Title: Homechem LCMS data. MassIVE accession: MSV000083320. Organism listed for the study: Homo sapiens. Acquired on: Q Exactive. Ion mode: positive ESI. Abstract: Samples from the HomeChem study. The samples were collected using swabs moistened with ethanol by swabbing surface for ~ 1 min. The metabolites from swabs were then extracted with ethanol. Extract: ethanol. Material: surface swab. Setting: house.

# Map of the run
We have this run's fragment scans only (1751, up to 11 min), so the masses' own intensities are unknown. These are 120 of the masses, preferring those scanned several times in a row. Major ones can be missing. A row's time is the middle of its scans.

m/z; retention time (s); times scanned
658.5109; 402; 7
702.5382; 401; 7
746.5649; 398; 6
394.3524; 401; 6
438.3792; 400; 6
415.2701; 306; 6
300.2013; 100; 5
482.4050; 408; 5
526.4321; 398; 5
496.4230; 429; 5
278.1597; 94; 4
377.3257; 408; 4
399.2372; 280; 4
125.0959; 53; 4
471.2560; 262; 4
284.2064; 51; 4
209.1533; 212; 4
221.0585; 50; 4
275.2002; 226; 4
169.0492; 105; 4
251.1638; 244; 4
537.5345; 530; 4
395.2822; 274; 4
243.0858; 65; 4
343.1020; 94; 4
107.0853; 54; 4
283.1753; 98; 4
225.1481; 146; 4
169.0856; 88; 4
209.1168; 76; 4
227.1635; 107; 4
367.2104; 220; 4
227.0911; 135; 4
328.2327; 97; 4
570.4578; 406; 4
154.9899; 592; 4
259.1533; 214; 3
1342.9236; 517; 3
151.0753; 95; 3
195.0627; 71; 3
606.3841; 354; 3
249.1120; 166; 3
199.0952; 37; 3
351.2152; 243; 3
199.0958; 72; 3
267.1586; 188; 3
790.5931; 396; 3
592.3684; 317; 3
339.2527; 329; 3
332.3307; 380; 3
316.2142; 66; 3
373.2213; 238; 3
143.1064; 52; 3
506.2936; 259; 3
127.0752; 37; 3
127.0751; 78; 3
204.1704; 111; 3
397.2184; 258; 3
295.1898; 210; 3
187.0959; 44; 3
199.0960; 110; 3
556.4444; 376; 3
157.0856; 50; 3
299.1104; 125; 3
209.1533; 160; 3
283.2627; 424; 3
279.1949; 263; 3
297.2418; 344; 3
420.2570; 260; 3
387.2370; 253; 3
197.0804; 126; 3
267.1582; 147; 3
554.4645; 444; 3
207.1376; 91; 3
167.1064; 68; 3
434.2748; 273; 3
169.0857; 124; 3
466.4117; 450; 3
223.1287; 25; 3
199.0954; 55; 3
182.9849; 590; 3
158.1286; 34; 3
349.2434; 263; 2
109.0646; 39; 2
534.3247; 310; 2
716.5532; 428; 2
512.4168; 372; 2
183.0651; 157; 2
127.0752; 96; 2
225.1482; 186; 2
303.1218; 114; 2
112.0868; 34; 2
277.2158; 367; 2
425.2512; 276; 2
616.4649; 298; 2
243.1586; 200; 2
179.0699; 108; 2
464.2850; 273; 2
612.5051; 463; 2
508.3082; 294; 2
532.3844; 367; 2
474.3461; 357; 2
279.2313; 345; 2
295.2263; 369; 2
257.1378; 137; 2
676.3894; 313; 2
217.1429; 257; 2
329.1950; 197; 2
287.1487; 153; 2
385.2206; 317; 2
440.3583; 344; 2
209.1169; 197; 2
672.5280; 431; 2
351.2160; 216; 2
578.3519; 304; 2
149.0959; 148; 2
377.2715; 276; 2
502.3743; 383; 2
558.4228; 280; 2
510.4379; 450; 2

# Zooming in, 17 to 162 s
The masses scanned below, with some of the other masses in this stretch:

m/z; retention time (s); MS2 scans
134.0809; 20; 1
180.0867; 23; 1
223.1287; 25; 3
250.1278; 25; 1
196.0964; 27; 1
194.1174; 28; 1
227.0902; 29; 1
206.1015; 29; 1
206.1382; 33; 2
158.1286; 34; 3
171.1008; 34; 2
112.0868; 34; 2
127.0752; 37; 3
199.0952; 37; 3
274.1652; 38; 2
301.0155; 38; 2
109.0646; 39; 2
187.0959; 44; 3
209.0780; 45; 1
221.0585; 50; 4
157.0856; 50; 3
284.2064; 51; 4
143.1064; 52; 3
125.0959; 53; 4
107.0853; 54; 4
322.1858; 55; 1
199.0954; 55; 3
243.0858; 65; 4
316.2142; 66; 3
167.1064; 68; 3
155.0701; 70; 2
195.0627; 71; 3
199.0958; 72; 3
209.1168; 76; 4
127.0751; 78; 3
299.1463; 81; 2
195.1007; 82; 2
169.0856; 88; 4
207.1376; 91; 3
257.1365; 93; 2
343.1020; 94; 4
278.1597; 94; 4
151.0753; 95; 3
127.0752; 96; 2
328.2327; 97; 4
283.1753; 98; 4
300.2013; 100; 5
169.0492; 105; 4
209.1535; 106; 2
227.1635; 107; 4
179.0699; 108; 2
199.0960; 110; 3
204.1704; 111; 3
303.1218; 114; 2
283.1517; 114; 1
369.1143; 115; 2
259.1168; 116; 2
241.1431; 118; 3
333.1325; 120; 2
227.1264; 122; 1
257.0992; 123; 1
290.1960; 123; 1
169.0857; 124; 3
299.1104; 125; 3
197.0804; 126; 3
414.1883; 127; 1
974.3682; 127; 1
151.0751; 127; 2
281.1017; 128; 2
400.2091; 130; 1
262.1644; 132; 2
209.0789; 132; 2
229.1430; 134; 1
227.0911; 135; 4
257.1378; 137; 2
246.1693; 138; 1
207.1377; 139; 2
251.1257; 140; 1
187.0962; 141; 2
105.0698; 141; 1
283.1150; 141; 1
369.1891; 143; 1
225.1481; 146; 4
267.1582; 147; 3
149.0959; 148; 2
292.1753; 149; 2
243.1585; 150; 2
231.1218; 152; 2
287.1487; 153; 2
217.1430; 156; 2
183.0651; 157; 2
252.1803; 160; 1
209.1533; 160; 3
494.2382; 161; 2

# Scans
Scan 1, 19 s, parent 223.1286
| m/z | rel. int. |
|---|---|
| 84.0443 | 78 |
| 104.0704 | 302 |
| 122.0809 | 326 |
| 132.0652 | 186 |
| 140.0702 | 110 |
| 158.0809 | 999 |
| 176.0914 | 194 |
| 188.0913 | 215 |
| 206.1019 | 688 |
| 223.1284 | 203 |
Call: Ion C8H19N2O5+, likely [M+H]+ of C8H18N2O5; structure open.
Peak assignments: m/z 84.0443 C4H6NO+; m/z 104.0704 C4H10NO2+ (C4H9NO3 lost); m/z 122.0809 C4H12NO3+ (C4H7NO2 lost); m/z 132.0652 C5H10NO3+ (C3H9NO2 lost); m/z 140.0702 C7H10NO2+; m/z 158.0809 C7H12NO3+; m/z 176.0914 C7H14NO4+ (CH5NO lost); m/z 188.0913 C8H14NO4+ (H2O + NH3 lost); m/z 206.1019 C8H16NO5+ (NH3 lost); m/z 223.1284 precursor

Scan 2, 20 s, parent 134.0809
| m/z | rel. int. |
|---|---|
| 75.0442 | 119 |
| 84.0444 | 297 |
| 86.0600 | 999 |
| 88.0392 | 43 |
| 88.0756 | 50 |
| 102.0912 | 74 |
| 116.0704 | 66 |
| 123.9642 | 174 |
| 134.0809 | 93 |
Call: Ion formula C5H12NO3+; adduct and structure open.
Peak assignments: m/z 75.0442 C3H7O2+ (C2H5NO lost); m/z 84.0444 C4H6NO+; m/z 86.0600 C4H8NO+ (CH4O2 lost); m/z 88.0392 C3H6NO2+ (C2H6O lost); m/z 88.0756 C4H10NO+ (CH2O2 lost); m/z 116.0704 C5H10NO2+ (H2O lost); m/z 134.0809 precursor

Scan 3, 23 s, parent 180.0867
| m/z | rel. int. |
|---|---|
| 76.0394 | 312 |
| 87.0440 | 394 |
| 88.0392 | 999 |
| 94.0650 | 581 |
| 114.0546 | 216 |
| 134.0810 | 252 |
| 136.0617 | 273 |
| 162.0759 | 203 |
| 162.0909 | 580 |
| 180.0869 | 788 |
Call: Ion C6H14NO5+, likely [M+H]+ of C6H13NO5; structure open.
Peak assignments: m/z 76.0394 C2H6NO2+ (C4H8O3 lost); m/z 87.0440 C4H7O2+ (C2H7NO3 lost); m/z 88.0392 C3H6NO2+ (C3H8O3 lost); m/z 114.0546 C5H8NO2+; m/z 134.0810 C5H12NO3+ (CH2O2 lost); m/z 162.0759 C6H12NO4+ (H2O lost); m/z 180.0869 precursor
Ranked candidates for C6H13NO5 [M+H]+: 0.24 Tricine, O=C(O)CNC(CO)(CO)CO; 0.12 2-(2,3,4-trihydroxybutylamino)acetic acid, O=C(O)CNCC(O)C(O)CO; 0.64 not listed

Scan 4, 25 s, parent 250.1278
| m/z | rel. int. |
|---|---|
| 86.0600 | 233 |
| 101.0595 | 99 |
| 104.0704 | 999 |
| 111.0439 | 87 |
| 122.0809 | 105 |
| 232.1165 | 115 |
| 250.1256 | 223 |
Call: Ion C10H20NO6+, likely [M+H]+ of C10H19NO6; structure open.
Peak assignments: m/z 86.0600 C4H8NO+ (C6H12O5 lost); m/z 101.0595 C5H9O2+ (C5H11NO4 lost); m/z 104.0704 C4H10NO2+ (C6H10O4 lost); m/z 111.0439 C6H7O2+; m/z 122.0809 C4H12NO3+ (C6H8O3 lost); m/z 250.1256 precursor

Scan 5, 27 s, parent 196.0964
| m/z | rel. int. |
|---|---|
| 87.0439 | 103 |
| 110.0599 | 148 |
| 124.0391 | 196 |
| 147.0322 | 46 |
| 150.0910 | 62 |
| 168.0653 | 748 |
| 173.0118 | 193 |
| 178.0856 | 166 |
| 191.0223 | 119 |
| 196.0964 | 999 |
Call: Ion formula C10H14NO3+; adduct and structure open.
Peak assignments: m/z 87.0439 C4H7O2+ (C6H7NO lost); m/z 110.0599 C6H8NO+ (C4H6O2 lost); m/z 124.0391 C6H6NO2+ (C4H8O lost); m/z 150.0910 C9H12NO+ (CH2O2 lost); m/z 168.0653 C8H10NO3+ (C2H4 lost); m/z 178.0856 C10H12NO2+ (H2O lost); m/z 196.0964 precursor

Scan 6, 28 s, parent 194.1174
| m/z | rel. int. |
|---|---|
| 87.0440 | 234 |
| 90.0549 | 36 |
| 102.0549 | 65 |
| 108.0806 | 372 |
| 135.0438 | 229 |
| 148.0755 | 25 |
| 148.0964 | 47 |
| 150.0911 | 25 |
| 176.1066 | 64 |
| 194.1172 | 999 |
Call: Ion formula C11H16NO2+; adduct and structure open.
Peak assignments: m/z 87.0440 C4H7O2+ (C7H9N lost); m/z 90.0549 C3H8NO2+ (C8H8 lost); m/z 102.0549 C4H8NO2+ (C7H8 lost); m/z 108.0806 C7H10N+ (C4H6O2 lost); m/z 135.0438 C8H7O2+ (C3H9N lost); m/z 148.0755 C9H10NO+ (C2H6O lost); m/z 150.0911 C9H12NO+ (C2H4O lost); m/z 176.1066 C11H14NO+ (H2O lost); m/z 194.1172 precursor

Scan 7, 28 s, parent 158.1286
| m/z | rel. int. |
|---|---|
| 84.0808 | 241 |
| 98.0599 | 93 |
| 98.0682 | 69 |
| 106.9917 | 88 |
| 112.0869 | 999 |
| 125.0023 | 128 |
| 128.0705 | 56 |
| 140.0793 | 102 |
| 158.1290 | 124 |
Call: Ion formula C7H16N3O+; adduct and structure open.
Peak assignments: m/z 84.0808 C5H10N+ (C2H6N2O lost); m/z 98.0599 C5H8NO+ (C2H8N2 lost); m/z 112.0869 C5H10N3+ (C2H6O lost); m/z 158.1290 precursor

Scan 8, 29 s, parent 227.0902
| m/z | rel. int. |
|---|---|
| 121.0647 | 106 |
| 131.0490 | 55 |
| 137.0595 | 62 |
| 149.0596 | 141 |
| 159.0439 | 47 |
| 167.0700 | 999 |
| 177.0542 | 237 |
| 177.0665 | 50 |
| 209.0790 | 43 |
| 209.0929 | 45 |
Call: Ion C11H15O5+, likely [M+H]+ of C11H14O5; structure open.
Peak assignments: m/z 121.0647 C8H9O+ (C3H6O4 lost); m/z 131.0490 C9H7O+; m/z 137.0595 C8H9O2+ (C3H6O3 lost); m/z 149.0596 C9H9O2+ (C2H6O3 lost); m/z 159.0439 C10H7O2+; m/z 167.0700 C9H11O3+ (C2H4O2 lost); m/z 177.0542 C10H9O3+

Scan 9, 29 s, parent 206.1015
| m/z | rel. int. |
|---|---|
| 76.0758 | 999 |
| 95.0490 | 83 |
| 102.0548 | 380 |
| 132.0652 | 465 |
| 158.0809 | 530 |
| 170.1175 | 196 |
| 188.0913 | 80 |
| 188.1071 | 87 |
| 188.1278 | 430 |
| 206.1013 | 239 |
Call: Comes out with scan 1, and together they fit one molecule, C8H18N2O5, as [M+H]+ there and [M+H-NH3]+ here. That would make the ion C8H16NO5+.
Peak assignments: m/z 76.0758 C3H10NO+ (C5H6O4 lost); m/z 95.0490 C6H7O+; m/z 102.0548 C4H8NO2+ (C4H8O3 lost); m/z 132.0652 C5H10NO3+ (C3H6O2 lost); m/z 158.0809 C7H12NO3+ (CH4O2 lost); m/z 188.0913 C8H14NO4+ (H2O lost); m/z 206.1013 precursor

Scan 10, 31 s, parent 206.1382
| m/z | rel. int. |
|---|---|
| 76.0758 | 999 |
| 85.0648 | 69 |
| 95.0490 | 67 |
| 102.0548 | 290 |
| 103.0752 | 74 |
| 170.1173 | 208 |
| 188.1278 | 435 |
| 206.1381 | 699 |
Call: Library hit: Dexpanthenol; C9H19NO4; [M+H]+; OCC(C)(C)C(O)C(=O)NCCCO.
Peak assignments: m/z 76.0758 C3H10NO+ (C6H10O3 lost); m/z 85.0648 C5H9O+ (C4H11NO3 lost); m/z 95.0490 C6H7O+; m/z 102.0548 C4H8NO2+ (C5H12O2 lost); m/z 103.0752 C5H11O2+ (C4H9NO2 lost); m/z 170.1173 C9H16NO2+ (2 H2O lost); m/z 188.1278 C9H18NO3+ (H2O lost); m/z 206.1381 precursor

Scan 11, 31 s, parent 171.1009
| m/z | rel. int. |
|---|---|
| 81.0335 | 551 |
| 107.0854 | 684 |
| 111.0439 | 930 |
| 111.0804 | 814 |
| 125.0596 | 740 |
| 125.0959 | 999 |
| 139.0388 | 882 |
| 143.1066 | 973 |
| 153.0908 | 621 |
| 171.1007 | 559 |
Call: Ion formula C9H15O3+; adduct and structure open.
Peak assignments: m/z 81.0335 C5H5O+ (C4H10O2 lost); m/z 107.0854 C8H11+ (CH2O2 + H2O lost); m/z 111.0439 C6H7O2+ (C3H8O lost); m/z 111.0804 C7H11O+ (C2H4O2 lost); m/z 125.0596 C7H9O2+ (C2H6O lost); m/z 143.1066 C8H15O2+ (CO lost); m/z 153.0908 C9H13O2+ (H2O lost); m/z 171.1007 precursor

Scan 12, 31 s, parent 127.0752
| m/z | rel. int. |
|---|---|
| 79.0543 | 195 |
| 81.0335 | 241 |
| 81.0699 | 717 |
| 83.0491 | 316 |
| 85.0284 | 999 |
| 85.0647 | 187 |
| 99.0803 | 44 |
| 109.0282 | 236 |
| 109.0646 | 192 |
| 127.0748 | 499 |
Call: Ion formula C7H11O2+; adduct and structure open.
Peak assignments: m/z 79.0543 C6H7+ (CH4O2 lost); m/z 81.0335 C5H5O+ (C2H6O lost); m/z 81.0699 C6H9+ (CH2O2 lost); m/z 83.0491 C5H7O+ (C2H4O lost); m/z 85.0284 C4H5O2+ (C3H6 lost); m/z 85.0647 C5H9O+ (C2H2O lost); m/z 99.0803 C6H11O+ (CO lost); m/z 109.0646 C7H9O+ (H2O lost); m/z 127.0748 precursor

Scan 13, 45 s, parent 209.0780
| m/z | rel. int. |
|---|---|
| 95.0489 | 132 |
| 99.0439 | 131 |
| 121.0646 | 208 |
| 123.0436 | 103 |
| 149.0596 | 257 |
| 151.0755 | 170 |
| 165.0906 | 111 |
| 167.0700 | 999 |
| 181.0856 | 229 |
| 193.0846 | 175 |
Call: Ion formula C9H14NaO4+; adduct and structure open. This ion alone may not settle the call.
Peak assignments: m/z 95.0489 C6H7O+ (C3H7NaO3 lost); m/z 99.0439 C5H7O2+ (C4H7NaO2 lost); m/z 121.0646 C8H9O+; m/z 123.0436 C7H7O2+; m/z 149.0596 C9H9O2+; m/z 151.0755 C9H11O2+; m/z 167.0700 C9H11O3+

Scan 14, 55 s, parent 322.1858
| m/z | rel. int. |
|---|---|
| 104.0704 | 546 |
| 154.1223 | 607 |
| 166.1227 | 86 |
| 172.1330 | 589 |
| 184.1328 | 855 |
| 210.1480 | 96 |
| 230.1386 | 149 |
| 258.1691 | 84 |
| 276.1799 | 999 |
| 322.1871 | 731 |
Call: Ion C14H28NO7+, likely [M+H]+ of C14H27NO7; structure open. Likely class: Carboxylic acids and derivatives.
Peak assignments: m/z 104.0704 C4H10NO2+; m/z 154.1223 C9H16NO+ (C5H12O6 lost); m/z 166.1227 C10H16NO+; m/z 172.1330 C9H18NO2+ (C5H10O5 lost); m/z 184.1328 C10H18NO2+ (C4H10O5 lost); m/z 210.1480 C12H20NO2+; m/z 230.1386 C11H20NO4+ (C3H8O3 lost); m/z 258.1691 C13H24NO4+ (CH2O2 + H2O lost); m/z 276.1799 C13H26NO5+ (CH2O2 lost); m/z 322.1871 precursor
Ranked candidates for C14H27NO7 [M+H]+: 0.22 O=C(O)CCCCCCCC(NCC(O)C(O)CO)C(=O)O (in silico); 0.78 not listed

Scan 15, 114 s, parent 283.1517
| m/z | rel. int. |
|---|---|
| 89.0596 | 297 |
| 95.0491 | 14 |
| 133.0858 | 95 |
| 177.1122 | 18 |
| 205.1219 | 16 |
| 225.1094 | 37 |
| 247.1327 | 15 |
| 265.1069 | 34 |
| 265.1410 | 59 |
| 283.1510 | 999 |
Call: Best ion formula, uncertain: C13H24NaO5+. This scan alone may not settle the call.
Peak assignments: m/z 89.0596 C4H9O2+ (C9H15NaO3 lost); m/z 95.0491 C6H7O+; m/z 133.0858 C6H13O3+ (C7H11NaO2 lost); m/z 177.1122 C8H17O4+ (C5H7NaO lost); m/z 205.1219 C13H17O2+; m/z 225.1094 C10H18NaO4+ (C3H6O lost); m/z 265.1410 C13H22NaO4+ (H2O lost); m/z 283.1510 precursor

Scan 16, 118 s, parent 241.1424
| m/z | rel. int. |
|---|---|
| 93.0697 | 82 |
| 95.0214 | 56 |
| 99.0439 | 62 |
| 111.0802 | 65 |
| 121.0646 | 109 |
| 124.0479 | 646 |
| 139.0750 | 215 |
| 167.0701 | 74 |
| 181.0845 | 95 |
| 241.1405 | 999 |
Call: Small ions: 121.0646 C8H9O+, 111.0802 C7H11O+, 99.0439 C5H7O2+, 93.0697 C7H9+. Formula: undetermined. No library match.

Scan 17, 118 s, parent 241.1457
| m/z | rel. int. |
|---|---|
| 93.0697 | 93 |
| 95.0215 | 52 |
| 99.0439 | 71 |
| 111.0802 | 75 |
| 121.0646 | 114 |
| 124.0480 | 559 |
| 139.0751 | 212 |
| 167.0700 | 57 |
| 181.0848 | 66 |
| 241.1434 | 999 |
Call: Best ion formula, uncertain: C13H21O4+.
Peak assignments: m/z 93.0697 C7H9+ (C6H12O4 lost); m/z 99.0439 C5H7O2+ (C8H14O2 lost); m/z 111.0802 C7H11O+ (C6H10O3 lost); m/z 121.0646 C8H9O+ (C5H12O3 lost); m/z 139.0751 C8H11O2+ (C5H10O2 lost); m/z 167.0700 C9H11O3+ (C4H10O lost); m/z 181.0848 C10H13O3+ (C3H8O lost); m/z 241.1434 precursor

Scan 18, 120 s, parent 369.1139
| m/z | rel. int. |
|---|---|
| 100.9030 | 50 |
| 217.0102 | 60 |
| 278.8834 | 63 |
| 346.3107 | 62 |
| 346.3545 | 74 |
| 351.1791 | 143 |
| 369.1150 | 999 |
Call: Best ion formula, uncertain: C15H22NaO9+. This scan alone may not settle the call.

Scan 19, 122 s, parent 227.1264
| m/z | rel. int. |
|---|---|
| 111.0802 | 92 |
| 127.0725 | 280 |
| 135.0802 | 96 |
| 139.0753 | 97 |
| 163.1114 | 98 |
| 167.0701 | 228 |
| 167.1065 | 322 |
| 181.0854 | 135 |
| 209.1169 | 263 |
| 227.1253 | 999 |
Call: Precursor loses H2O to 209.1169, C2H6O to 181.0854, C2H4O2 to 167.1065, CH2O2 + H2O to 163.1114. Small ions: 163.1114 C11H15O+, 139.0753 C8H11O2+, 111.0802 C7H11O+. Formula: undetermined. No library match.

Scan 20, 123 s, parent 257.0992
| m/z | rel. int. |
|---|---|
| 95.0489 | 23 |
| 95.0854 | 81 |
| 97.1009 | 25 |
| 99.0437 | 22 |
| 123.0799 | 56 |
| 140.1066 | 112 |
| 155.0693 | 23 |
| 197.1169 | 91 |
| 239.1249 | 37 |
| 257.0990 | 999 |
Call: Ion formula C10H18NaO6+; adduct and structure open. This ion alone may not settle the call.
Peak assignments: m/z 95.0489 C6H7O+; m/z 95.0854 C7H11+ (C3H7NaO6 lost); m/z 97.1009 C7H13+ (C3H5NaO6 lost); m/z 99.0437 C5H7O2+ (C5H11NaO4 lost); m/z 123.0799 C8H11O+; m/z 155.0693 C8H11O3+; m/z 257.0990 precursor

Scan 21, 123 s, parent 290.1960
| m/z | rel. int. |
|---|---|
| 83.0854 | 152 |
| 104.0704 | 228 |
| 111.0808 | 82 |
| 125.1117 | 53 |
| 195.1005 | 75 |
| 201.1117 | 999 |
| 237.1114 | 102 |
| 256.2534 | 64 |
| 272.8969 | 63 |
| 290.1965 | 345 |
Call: Best ion formula, uncertain: C14H28NO5+.
Peak assignments: m/z 83.0854 C6H11+; m/z 104.0704 C4H10NO2+ (C10H18O3 lost); m/z 111.0808 C7H11O+ (C7H17NO4 lost); m/z 195.1005 C11H15O3+; m/z 201.1117 C10H17O4+ (C4H11NO lost); m/z 290.1965 precursor

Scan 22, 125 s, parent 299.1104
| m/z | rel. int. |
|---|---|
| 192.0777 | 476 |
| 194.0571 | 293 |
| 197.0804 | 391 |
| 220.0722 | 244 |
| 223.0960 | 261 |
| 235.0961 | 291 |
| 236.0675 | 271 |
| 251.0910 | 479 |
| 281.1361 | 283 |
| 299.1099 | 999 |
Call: Formula: undetermined. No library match.

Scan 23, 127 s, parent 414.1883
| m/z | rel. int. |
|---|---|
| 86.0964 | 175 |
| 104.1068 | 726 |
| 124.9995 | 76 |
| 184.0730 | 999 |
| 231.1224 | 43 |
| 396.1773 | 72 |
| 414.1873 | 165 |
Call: A weak lead: LPC 8:1;O2, C16H32NO9P, [M+H]+.
Peak assignments: m/z 86.0964 C5H12N+; m/z 104.1068 C5H14NO+; m/z 124.9995 C2H6O4P+; m/z 184.0730 C5H15NO4P+; m/z 231.1224 C11H19O5+ (C5H14NO4P lost); m/z 396.1773 C16H31NO8P+ (H2O lost); m/z 414.1873 precursor

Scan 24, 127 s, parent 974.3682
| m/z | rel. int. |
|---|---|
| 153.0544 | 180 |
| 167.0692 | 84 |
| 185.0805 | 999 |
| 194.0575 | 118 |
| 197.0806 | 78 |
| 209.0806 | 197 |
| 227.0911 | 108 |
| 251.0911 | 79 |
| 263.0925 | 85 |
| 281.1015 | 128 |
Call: Best ion formula, uncertain: C40H64NO26+.
Peak assignments: m/z 153.0544 C8H9O3+; m/z 167.0692 C9H11O3+; m/z 185.0805 C9H13O4+; m/z 194.0575 C10H10O4+•; m/z 197.0806 C10H13O4+; m/z 209.0806 C11H13O4+; m/z 227.0911 C11H15O5+; m/z 251.0911 C13H15O5+; m/z 281.1015 C14H17O6+

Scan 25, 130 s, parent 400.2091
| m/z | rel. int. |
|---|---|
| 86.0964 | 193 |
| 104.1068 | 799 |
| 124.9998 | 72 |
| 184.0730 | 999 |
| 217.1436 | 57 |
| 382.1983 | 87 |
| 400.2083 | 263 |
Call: A weak lead: LPC 8:0;O, C16H34NO8P, [M+H]+.
Peak assignments: m/z 86.0964 C5H12N+; m/z 104.1068 C5H14NO+; m/z 124.9998 C2H6O4P+; m/z 184.0730 C5H15NO4P+; m/z 217.1436 C11H21O4+ (C5H14NO4P lost); m/z 382.1983 C16H33NO7P+ (H2O lost); m/z 400.2083 precursor

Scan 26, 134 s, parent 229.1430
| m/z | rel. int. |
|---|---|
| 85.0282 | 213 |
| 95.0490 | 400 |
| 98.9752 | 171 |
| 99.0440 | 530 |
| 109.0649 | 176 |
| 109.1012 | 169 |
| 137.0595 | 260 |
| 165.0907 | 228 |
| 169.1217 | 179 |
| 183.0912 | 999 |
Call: Ion C12H21O4+, likely [M+H]+ of C12H20O4; structure open.
Peak assignments: m/z 85.0282 C4H5O2+ (C8H16O2 lost); m/z 95.0490 C6H7O+ (C6H14O3 lost); m/z 99.0440 C5H7O2+ (C7H14O2 lost); m/z 109.0649 C7H9O+ (C5H12O3 lost); m/z 109.1012 C8H13+ (C4H8O4 lost); m/z 165.0907 C10H13O2+; m/z 169.1217 C10H17O2+ (C2H4O2 lost)

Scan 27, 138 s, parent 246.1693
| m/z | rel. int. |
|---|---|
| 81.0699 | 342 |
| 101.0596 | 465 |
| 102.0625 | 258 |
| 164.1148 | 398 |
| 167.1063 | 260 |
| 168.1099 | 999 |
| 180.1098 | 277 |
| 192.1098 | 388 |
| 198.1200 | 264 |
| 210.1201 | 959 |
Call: Ion C12H24NO4+, likely [M+NH4]+ of C12H20O4; structure open. Some main peaks are unassigned, so the spectrum may be mixed.

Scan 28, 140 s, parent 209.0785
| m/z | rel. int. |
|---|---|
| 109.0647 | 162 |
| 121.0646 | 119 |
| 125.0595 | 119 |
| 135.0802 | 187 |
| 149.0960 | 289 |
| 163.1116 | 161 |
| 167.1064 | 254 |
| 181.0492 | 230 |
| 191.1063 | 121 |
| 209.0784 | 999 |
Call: Best ion formula, uncertain: C9H14NaO4+.
Peak assignments: m/z 109.0647 C7H9O+ (C2H5NaO3 lost); m/z 121.0646 C8H9O+; m/z 125.0595 C7H9O2+ (C2H5NaO2 lost); m/z 209.0784 precursor

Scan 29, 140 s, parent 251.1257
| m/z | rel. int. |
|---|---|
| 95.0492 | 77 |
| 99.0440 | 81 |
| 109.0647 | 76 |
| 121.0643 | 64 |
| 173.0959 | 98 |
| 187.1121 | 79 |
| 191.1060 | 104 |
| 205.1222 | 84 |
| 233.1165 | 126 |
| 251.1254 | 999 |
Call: Ion C12H20NaO4+, likely [M+Na]+ of C12H20O4; structure open. This scan alone may not settle the call.
Peak assignments: m/z 95.0492 C6H7O+ (C6H13NaO3 lost); m/z 99.0440 C5H7O2+ (C7H13NaO2 lost); m/z 109.0647 C7H9O+ (C5H11NaO3 lost); m/z 121.0643 C8H9O+; m/z 173.0959 C12H13O+; m/z 191.1060 C12H15O2+; m/z 251.1254 precursor

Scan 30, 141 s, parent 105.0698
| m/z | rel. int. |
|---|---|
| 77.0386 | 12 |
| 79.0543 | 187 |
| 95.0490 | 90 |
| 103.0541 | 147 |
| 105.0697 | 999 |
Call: Ion formula C8H9+; adduct and structure open.

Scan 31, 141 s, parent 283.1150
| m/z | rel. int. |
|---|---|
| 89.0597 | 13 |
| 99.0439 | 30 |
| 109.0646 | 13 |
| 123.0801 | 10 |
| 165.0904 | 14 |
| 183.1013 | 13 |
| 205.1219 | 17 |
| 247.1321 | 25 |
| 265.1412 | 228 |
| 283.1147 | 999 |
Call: Ion formula C12H20NaO6+; adduct and structure open. This scan alone may not settle the call.

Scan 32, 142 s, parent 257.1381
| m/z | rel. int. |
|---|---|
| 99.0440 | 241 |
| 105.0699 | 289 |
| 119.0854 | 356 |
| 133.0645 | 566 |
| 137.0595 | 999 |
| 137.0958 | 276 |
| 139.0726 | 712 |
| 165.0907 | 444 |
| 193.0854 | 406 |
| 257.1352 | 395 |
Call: Best ion formula, uncertain: C13H21O5+.
Peak assignments: m/z 99.0440 C5H7O2+ (C8H14O3 lost); m/z 105.0699 C8H9+ (C5H12O5 lost); m/z 119.0854 C9H11+ (C4H10O5 lost); m/z 133.0645 C9H9O+; m/z 137.0595 C8H9O2+ (C5H12O3 lost); m/z 137.0958 C9H13O+ (C4H8O4 lost); m/z 165.0907 C10H13O2+ (C3H8O3 lost); m/z 193.0854 C11H13O3+; m/z 257.1352 precursor

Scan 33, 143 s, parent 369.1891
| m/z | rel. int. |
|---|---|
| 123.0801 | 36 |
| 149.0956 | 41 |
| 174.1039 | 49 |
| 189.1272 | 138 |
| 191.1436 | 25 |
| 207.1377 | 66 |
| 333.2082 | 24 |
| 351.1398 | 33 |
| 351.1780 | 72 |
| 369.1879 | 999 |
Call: Precursor loses H2O to 351.1780, C6H12O6 to 189.1272. Small ions: 149.0956 C10H13O+, 123.0801 C8H11O+. Candidate ion formulas, none certain: C13H30N4O6P+, score 0.74. If right, neutral C13H29N4O6P, [M+H]+. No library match.

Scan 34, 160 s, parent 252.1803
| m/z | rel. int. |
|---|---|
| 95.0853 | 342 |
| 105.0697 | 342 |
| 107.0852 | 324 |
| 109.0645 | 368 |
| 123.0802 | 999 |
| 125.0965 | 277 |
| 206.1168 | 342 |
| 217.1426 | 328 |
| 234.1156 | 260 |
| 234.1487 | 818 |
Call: Ion formula C11H26NO5+; adduct and structure open. This ion alone may not settle the call.
Peak assignments: m/z 95.0853 C7H11+; m/z 105.0697 C8H9+; m/z 107.0852 C8H11+; m/z 109.0645 C7H9O+; m/z 123.0802 C8H11O+; m/z 217.1426 C11H21O4+ (H2O + NH3 lost)

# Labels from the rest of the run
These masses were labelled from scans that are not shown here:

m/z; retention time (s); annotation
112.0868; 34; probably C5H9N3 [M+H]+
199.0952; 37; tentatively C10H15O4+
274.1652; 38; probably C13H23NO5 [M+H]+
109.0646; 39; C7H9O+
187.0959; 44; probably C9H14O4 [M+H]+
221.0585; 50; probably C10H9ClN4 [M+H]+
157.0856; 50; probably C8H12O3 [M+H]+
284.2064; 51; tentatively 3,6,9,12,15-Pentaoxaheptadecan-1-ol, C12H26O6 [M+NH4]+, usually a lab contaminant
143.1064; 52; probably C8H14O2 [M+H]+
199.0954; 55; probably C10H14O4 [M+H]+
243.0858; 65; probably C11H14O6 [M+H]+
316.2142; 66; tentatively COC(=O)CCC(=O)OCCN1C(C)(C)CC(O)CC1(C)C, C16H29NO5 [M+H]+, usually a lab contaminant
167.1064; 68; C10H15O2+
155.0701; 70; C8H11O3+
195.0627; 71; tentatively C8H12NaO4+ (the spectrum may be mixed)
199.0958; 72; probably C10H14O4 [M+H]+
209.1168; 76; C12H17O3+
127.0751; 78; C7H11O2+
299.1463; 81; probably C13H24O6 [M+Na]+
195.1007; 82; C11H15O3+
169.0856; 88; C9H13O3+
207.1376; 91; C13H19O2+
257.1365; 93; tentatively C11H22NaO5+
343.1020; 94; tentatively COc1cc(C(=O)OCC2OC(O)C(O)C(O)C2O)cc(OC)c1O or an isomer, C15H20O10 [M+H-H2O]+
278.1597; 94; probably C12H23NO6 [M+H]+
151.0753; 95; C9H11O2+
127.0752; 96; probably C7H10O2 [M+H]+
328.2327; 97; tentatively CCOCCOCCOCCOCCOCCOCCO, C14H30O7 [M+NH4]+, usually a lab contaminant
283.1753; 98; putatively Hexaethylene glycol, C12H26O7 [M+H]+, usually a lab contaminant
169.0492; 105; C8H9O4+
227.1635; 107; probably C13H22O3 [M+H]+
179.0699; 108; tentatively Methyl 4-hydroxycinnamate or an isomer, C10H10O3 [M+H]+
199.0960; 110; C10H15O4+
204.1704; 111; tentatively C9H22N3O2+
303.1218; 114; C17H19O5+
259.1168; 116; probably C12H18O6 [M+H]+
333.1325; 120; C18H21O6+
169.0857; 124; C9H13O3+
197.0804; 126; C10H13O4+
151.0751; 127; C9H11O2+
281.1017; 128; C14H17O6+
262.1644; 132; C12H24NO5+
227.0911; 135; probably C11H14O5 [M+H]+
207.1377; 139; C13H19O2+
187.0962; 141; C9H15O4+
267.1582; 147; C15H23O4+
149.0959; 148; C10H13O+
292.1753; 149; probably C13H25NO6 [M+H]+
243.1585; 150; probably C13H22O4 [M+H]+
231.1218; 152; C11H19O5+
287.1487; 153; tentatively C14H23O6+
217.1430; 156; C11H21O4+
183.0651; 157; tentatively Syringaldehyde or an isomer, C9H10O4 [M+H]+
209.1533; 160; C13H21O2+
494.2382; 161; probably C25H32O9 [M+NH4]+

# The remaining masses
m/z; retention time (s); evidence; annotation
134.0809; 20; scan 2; C5H12NO3+
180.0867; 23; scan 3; probably C6H13NO5 [M+H]+
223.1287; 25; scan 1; probably C8H18N2O5 [M+H]+
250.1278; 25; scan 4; probably C10H19NO6 [M+H]+
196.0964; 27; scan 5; C10H14NO3+
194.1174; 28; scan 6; C11H16NO2+
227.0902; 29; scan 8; probably C11H14O5 [M+H]+
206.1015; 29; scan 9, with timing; probably [M+H-NH3]+ of the molecule that gives 223.1287 (C8H18N2O5)
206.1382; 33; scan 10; putatively Dexpanthenol, C9H19NO4 [M+H]+
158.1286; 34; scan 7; C7H16N3O+
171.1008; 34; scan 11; C9H15O3+
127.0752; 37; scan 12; C7H11O2+
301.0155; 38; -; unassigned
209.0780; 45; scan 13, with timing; probably [M+Na]+ of the molecule that gives 187.0959 (C9H14O4)
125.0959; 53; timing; probably [M+H-H2O]+ of the molecule that gives 143.1064 (C8H14O2)
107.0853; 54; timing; probably [M+H-2H2O]+ of the molecule that gives 143.1064 (C8H14O2)
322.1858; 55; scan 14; probably C14H27NO7 [M+H]+
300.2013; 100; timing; probably [M+NH4]+ of the molecule that gives 283.1753 (putatively Hexaethylene glycol), usually a lab contaminant
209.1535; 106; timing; probably [M+H-H2O]+ of the molecule that gives 227.1635 (C13H22O3)
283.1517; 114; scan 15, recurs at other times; tentatively C13H24NaO5+ (perhaps background, or a peak's tail)
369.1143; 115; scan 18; tentatively C15H22NaO9+
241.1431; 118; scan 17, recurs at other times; tentatively C13H21O4+ (perhaps background, or a peak's tail)
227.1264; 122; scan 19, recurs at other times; unassigned (perhaps background, or a peak's tail)
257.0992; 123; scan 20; probably C10H18NaO6+
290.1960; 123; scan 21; tentatively C14H28NO5+
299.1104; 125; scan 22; unassigned
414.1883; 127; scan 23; tentatively LPC 8:1;O2, C16H32NO9P [M+H]+
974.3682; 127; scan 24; tentatively C40H64NO26+
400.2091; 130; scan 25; tentatively LPC 8:0;O, C16H34NO8P [M+H]+
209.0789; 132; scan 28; tentatively C9H14NaO4+
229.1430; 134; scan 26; probably C12H20O4 [M+H]+
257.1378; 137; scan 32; tentatively C13H21O5+
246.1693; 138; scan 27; probably C12H20O4 [M+NH4]+ (the spectrum may be mixed)
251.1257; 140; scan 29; probably C12H20O4 [M+Na]+
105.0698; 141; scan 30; probably C8H9+
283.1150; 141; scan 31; probably C12H20NaO6+
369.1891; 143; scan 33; unassigned
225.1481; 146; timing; probably [M+H-H2O]+ of the molecule that gives 243.1585 (C13H22O4)
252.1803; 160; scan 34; probably C11H26NO5+

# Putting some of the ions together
- At 25 s, 2 masses probably come from one molecule, C8H18N2O5: 223.1287 [M+H]+ and 206.1015 [M+H-NH3]+.
- At 44 s, 2 masses probably come from one molecule, C9H14O4: 187.0959 [M+H]+ and 209.0780 [M+Na]+.
- At 52 s, 3 masses probably come from one molecule, C8H14O2: 143.1064 [M+H]+, 125.0959 [M+H-H2O]+ and 107.0853 [M+H-2H2O]+.
- At 98 s, 2 masses probably come from one molecule, putatively Hexaethylene glycol (C12H26O7), usually a lab contaminant: 283.1753 [M+H]+ and 300.2013 [M+NH4]+.
- At 107 s, 2 masses probably come from one molecule, C13H22O3: 227.1635 [M+H]+ and 209.1535 [M+H-H2O]+.
- At 150 s, 2 masses probably come from one molecule, C13H22O4: 243.1585 [M+H]+ and 225.1481 [M+H-H2O]+.